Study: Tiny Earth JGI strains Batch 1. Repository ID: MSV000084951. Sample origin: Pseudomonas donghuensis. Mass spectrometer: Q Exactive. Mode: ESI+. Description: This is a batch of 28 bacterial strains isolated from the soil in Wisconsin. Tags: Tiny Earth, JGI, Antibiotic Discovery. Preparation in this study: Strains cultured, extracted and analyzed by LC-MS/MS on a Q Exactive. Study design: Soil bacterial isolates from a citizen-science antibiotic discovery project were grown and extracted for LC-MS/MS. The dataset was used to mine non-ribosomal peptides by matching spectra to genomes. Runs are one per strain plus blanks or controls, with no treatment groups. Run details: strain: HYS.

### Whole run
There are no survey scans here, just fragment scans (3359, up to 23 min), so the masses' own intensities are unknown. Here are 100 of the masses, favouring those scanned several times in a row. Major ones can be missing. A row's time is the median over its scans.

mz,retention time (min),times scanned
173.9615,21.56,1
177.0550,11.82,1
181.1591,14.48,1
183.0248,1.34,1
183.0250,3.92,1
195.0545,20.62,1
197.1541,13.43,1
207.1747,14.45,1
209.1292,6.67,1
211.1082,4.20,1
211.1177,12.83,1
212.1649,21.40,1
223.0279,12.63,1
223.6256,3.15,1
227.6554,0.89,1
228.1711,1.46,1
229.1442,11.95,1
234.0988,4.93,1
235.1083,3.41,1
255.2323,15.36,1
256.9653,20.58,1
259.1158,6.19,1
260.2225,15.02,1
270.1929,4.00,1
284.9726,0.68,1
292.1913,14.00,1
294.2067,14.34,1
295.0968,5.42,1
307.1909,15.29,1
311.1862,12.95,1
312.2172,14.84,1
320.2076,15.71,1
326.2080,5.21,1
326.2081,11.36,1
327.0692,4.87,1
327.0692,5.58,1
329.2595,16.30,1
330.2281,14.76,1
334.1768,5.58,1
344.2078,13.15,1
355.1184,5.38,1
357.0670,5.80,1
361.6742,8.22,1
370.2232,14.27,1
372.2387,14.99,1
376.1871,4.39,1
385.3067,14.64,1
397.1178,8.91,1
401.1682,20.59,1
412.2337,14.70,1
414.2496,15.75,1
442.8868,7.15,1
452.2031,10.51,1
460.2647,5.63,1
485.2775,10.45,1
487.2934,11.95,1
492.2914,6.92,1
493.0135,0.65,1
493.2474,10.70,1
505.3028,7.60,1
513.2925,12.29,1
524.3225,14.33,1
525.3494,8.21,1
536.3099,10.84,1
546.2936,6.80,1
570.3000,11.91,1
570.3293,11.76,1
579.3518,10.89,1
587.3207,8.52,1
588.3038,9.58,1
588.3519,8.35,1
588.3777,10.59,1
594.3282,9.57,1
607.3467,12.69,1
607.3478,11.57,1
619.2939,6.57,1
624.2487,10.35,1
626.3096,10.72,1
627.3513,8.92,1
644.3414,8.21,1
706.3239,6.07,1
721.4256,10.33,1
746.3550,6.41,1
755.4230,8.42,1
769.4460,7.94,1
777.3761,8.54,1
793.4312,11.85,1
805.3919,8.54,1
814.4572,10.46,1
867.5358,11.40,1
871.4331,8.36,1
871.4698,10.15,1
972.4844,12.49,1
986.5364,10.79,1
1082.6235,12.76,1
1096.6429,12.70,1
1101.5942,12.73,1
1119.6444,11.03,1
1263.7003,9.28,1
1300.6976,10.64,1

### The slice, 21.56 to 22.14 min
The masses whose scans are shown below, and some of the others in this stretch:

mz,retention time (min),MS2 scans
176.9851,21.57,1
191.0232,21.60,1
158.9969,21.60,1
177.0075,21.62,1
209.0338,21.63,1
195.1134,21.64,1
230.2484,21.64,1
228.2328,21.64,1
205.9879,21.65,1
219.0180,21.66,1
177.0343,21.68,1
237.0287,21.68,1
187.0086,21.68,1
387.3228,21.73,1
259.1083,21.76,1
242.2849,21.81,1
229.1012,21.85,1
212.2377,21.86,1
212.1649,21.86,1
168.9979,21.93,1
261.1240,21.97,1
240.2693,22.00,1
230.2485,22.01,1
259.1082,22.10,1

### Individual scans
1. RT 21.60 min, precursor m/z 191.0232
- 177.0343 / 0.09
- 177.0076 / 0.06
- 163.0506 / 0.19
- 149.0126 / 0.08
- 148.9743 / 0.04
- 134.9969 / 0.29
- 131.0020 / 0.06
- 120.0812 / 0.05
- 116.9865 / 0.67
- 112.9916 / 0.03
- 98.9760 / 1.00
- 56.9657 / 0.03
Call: Reads as calcium adduct ion (CaC5H11O5+). (p = 0.88)

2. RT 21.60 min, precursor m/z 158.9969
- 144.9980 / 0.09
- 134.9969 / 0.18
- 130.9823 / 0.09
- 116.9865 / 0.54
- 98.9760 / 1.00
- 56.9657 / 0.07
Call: Reads as inorganic or metal-containing ion. (p = 0.80)

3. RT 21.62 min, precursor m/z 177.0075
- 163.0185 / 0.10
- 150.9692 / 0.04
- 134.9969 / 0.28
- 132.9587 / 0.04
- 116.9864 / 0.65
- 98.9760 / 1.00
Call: Reads as calcium adduct ion (CaC4H9O5+). (p = 0.91)

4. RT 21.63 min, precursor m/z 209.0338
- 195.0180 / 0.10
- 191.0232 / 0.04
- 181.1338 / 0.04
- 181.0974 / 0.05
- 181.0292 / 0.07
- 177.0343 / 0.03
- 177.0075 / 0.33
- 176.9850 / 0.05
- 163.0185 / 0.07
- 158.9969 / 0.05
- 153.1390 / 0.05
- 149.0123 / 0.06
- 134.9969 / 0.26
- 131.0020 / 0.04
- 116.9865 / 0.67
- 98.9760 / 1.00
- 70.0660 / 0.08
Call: Reads as calcium adduct ion (CaC5H13O6+). (p = 0.86)

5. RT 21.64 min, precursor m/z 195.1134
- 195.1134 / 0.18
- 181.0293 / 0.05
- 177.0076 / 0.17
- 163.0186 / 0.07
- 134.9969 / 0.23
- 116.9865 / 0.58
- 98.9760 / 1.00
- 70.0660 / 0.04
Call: Best ion formula, uncertain: C10H15N2O2+. Some main peaks are unassigned, so the spectrum may be mixed.

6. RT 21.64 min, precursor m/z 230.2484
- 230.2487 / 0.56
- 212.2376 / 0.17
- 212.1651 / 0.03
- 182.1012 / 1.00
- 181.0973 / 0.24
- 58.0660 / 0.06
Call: Ion C14H32NO+, likely [M+H]+ of C14H31NO; structure open. Some main peaks are unassigned, so the spectrum may be mixed.

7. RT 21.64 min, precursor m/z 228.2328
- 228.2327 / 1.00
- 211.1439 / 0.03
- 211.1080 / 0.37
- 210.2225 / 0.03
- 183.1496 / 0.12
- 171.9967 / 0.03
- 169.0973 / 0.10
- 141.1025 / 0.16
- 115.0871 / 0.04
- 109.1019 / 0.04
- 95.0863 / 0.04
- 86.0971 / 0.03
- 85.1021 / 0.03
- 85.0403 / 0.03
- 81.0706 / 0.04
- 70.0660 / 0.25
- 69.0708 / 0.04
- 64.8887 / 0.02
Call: Best ion formula, uncertain: C14H30NO+.

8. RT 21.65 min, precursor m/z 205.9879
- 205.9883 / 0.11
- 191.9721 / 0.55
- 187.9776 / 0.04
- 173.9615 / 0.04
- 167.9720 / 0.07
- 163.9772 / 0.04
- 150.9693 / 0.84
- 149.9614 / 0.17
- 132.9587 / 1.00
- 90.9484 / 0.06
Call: Reads as inorganic or metal-containing ion. (p = 0.80)

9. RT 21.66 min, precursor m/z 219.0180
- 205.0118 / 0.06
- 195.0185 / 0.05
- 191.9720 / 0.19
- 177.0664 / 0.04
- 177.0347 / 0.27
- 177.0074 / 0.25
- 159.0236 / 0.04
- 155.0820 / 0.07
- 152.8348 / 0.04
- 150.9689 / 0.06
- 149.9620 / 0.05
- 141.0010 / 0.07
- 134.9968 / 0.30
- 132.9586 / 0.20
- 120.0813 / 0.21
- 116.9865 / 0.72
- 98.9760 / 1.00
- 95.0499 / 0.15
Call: Mass differences fit C2H2O to 177.0074. No confident formula. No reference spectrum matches.

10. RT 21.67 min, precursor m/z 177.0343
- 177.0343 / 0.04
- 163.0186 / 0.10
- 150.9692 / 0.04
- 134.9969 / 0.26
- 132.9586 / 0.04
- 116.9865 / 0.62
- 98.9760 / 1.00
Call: Reads as calcium adduct ion (CaC7H9N2O+). (p = 0.73)

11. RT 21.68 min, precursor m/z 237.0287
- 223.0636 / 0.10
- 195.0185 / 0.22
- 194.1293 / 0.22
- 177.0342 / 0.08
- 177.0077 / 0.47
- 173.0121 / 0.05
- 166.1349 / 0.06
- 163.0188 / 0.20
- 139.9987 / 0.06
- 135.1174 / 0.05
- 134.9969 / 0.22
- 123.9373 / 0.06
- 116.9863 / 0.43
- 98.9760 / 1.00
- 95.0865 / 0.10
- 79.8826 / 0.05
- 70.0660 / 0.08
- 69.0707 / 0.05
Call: Reads as calcium adduct ion (CaC7H12NO4Na+). (p = 0.77)

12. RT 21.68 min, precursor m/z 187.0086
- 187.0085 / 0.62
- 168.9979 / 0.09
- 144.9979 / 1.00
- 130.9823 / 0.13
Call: Reads as inorganic or metal-containing ion. This scan alone may not settle the call. (p = 0.78)

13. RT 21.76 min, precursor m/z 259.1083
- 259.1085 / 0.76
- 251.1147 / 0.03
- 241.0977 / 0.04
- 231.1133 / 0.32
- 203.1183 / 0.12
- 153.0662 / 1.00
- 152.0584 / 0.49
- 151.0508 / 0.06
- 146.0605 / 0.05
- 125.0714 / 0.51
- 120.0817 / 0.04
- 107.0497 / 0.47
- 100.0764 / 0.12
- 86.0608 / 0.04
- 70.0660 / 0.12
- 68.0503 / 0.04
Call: Ion C14H15N2O3+, likely [M+H]+ of C14H14N2O3; structure open. (p = 0.96). Class: Carboxylic acids and derivatives.
Candidates for C14H14N2O3 [M+H]+, with the chance of each: O=C1NC(Cc2ccc(O)cc2)C(=O)N2CCC=C12: 0.57; not listed: 0.43
Peak assignments: m/z 70.0660 C4H8N+; m/z 100.0764 C5H10NO+; m/z 107.0497 C7H7O+; m/z 120.0817 C8H10N+; m/z 125.0714 C6H9N2O+; m/z 146.0605 C9H8NO+; m/z 151.0508 C7H7N2O2+; m/z 152.0584 C7H8N2O2+•; m/z 153.0662 C7H9N2O2+; m/z 203.1183 C12H15N2O+ (loss of C2O2); m/z 231.1133 C13H15N2O2+ (loss of CO); m/z 259.1085 precursor

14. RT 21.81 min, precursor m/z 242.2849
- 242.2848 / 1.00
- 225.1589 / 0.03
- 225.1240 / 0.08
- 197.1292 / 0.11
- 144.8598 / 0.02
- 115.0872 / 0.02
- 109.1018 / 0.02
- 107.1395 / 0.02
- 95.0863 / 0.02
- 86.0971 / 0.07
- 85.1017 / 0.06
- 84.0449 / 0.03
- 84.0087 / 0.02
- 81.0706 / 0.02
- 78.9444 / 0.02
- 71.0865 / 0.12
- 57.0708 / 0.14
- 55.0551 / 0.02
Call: Composition C16H36N+; not identified further. (p = 0.97).
Peak assignments: m/z 55.0551 C4H7+; m/z 57.0708 C4H9+; m/z 71.0865 C5H11+; m/z 85.1017 C6H13+; m/z 86.0971 C5H12N+; m/z 242.2848 precursor

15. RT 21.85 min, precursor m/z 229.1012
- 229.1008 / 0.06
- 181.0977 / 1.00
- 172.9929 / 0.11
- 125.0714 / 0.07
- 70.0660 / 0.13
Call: Ion C10H17N2O2S+, likely [M+H]+ of C10H16N2O2S; structure open. (p = 0.96).
Candidates for C10H16N2O2S [M+H]+, with the chance of each: cyclo(methionylpropyl), CSCCC1NC(=O)C2CCCN2C1=O: 0.35; not listed: 0.65
Peak assignments: m/z 70.0660 C4H8N+; m/z 125.0714 C6H9N2O+; m/z 181.0977 C9H13N2O2+ (loss of CH4S); m/z 229.1008 precursor

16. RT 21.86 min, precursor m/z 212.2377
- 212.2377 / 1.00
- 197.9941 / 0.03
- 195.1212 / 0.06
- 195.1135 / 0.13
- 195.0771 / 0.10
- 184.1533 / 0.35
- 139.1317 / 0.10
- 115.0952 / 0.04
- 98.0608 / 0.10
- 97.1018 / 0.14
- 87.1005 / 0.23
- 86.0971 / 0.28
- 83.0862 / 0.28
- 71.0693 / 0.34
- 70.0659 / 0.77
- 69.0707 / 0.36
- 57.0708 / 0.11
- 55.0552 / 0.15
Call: Ion C14H30N+, likely [M+H]+ of C14H29N; structure open. (p = 0.92).
Candidates for C14H29N [M+H]+, with the chance of each: tetradec-7-en-1-amine, CCCCCCC=CCCCCCCN: 0.12; not listed: 0.88
Peak assignments: m/z 55.0552 C4H7+; m/z 57.0708 C4H9+; m/z 69.0707 C5H9+; m/z 70.0659 C4H8N+; m/z 83.0862 C6H11+; m/z 86.0971 C5H12N+; m/z 97.1018 C7H13+; m/z 212.2377 precursor

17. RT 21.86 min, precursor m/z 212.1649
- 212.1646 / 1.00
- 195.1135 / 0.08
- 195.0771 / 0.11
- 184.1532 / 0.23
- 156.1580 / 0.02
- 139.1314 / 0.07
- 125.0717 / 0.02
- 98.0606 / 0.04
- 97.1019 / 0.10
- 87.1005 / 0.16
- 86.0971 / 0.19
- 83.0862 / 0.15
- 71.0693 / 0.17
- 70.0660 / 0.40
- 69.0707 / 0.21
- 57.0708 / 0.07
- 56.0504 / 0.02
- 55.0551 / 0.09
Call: Composition C12H22NO2+; not identified further. (p = 0.98).
Peak assignments: m/z 55.0551 C4H7+; m/z 56.0504 C3H6N+; m/z 57.0708 C4H9+; m/z 69.0707 C5H9+; m/z 70.0660 C4H8N+; m/z 83.0862 C6H11+; m/z 86.0971 C5H12N+; m/z 97.1019 C7H13+; m/z 98.0606 C5H8NO+; m/z 212.1646 precursor

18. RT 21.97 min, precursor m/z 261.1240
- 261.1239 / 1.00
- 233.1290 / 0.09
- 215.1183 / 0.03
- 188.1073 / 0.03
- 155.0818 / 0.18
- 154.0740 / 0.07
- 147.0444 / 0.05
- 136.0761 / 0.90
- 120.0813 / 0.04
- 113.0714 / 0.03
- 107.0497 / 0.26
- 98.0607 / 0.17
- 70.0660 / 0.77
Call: Neutral formula C14H16N2O3 ([M+H]+); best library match cyclo(tyrosyl-prolyl), SMILES O=C1C(Cc2ccc(O)cc2)N=C(O)C2CCCN12.
Peak assignments: m/z 70.0660 C4H8N+ pyrrolinium (proline/pyrrolidine immonium); m/z 98.0607 C5H8NO+; m/z 107.0497 C7H7O+ hydroxybenzyl; m/z 113.0714 C5H9N2O+; m/z 136.0761 C8H10NO+ tyrosine immonium; m/z 147.0444 C9H7O2+; m/z 155.0818 C7H11N2O2+ (piece *C1N=C(O)C2CCCN2C1=O); m/z 188.1073 C12H14NO+ (loss of C2H3NO2); m/z 233.1290 C13H17N2O2+ (loss of CO); m/z 261.1239 precursor

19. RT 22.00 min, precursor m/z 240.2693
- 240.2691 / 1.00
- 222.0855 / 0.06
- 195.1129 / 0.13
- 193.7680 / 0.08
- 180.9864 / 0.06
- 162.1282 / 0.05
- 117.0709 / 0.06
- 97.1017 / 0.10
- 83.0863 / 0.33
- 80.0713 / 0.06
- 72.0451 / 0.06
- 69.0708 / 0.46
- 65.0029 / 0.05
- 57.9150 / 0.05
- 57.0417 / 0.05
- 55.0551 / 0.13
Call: Composition C16H34N+; not identified further. (p = 0.96).
Peak assignments: m/z 55.0551 C4H7+; m/z 69.0708 C5H9+; m/z 83.0863 C6H11+; m/z 97.1017 C7H13+; m/z 240.2691 precursor

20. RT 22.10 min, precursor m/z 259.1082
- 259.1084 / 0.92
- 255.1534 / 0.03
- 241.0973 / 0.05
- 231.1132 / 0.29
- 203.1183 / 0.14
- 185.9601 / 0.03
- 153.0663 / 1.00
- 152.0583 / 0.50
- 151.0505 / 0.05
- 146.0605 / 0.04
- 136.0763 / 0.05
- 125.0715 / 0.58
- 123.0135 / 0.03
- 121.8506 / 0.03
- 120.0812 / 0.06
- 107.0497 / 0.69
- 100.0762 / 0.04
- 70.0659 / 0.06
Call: Ion C14H15N2O3+, likely [M+H]+ of C14H14N2O3; structure open. (p = 0.96).
Candidates for C14H14N2O3 [M+H]+, with the chance of each: O=C1NC(Cc2ccc(O)cc2)C(=O)N2CCC=C12: 0.57; not listed: 0.43
Peak assignments: m/z 70.0659 C4H8N+; m/z 100.0762 C5H10NO+; m/z 107.0497 C7H7O+; m/z 120.0812 C8H10N+; m/z 125.0715 C6H9N2O+; m/z 136.0763 C8H10NO+; m/z 146.0605 C9H8NO+; m/z 151.0505 C7H7N2O2+; m/z 152.0583 C7H8N2O2+•; m/z 153.0663 C7H9N2O2+; m/z 203.1183 C12H15N2O+ (loss of C2O2); m/z 231.1132 C13H15N2O2+ (loss of CO); m/z 241.0973 C14H13N2O2+ (loss of H2O); m/z 259.1084 precursor

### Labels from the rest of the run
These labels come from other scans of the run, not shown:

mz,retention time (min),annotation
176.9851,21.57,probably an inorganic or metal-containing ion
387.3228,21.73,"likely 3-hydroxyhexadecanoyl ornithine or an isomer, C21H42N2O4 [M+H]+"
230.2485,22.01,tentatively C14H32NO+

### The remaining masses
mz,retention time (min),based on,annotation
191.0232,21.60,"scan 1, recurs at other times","probably a calcium adduct ion (perhaps background, or a peak's tail)"
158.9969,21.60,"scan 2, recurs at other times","probably an inorganic or metal-containing ion (perhaps background, or a peak's tail)"
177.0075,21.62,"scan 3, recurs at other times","probably a calcium adduct ion (perhaps background, or a peak's tail)"
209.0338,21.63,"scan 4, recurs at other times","probably a calcium adduct ion (perhaps background, or a peak's tail)"
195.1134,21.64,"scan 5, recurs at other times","tentatively C10H15N2O2+ (the spectrum may be mixed) (perhaps background, or a peak's tail)"
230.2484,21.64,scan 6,probably C14H31NO [M+H]+ (the spectrum may be mixed)
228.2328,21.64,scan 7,tentatively C14H30NO+
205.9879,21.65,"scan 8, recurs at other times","probably an inorganic or metal-containing ion (perhaps background, or a peak's tail)"
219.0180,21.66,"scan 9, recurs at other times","unknown (perhaps background, or a peak's tail)"
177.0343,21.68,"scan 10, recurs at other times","probably a calcium adduct ion (perhaps background, or a peak's tail)"
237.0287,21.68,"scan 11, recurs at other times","probably a calcium adduct ion (perhaps background, or a peak's tail)"
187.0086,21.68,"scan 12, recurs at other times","probably an inorganic or metal-containing ion (perhaps background, or a peak's tail)"
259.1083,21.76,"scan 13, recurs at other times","probably C14H14N2O3 [M+H]+ (perhaps background, or a peak's tail)"
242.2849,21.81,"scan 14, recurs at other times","C16H36N+ (perhaps background, or a peak's tail)"
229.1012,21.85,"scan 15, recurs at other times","probably C10H16N2O2S [M+H]+ (perhaps background, or a peak's tail)"
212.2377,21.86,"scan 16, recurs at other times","probably C14H29N [M+H]+ (perhaps background, or a peak's tail)"
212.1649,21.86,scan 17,C12H22NO2+
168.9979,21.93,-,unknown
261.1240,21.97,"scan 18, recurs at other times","putatively cyclo(tyrosyl-prolyl), C14H16N2O3 [M+H]+ (perhaps background, or a peak's tail)"
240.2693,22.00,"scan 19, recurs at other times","C16H34N+ (perhaps background, or a peak's tail)"
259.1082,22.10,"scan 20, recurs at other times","probably C14H14N2O3 [M+H]+ (perhaps background, or a peak's tail)"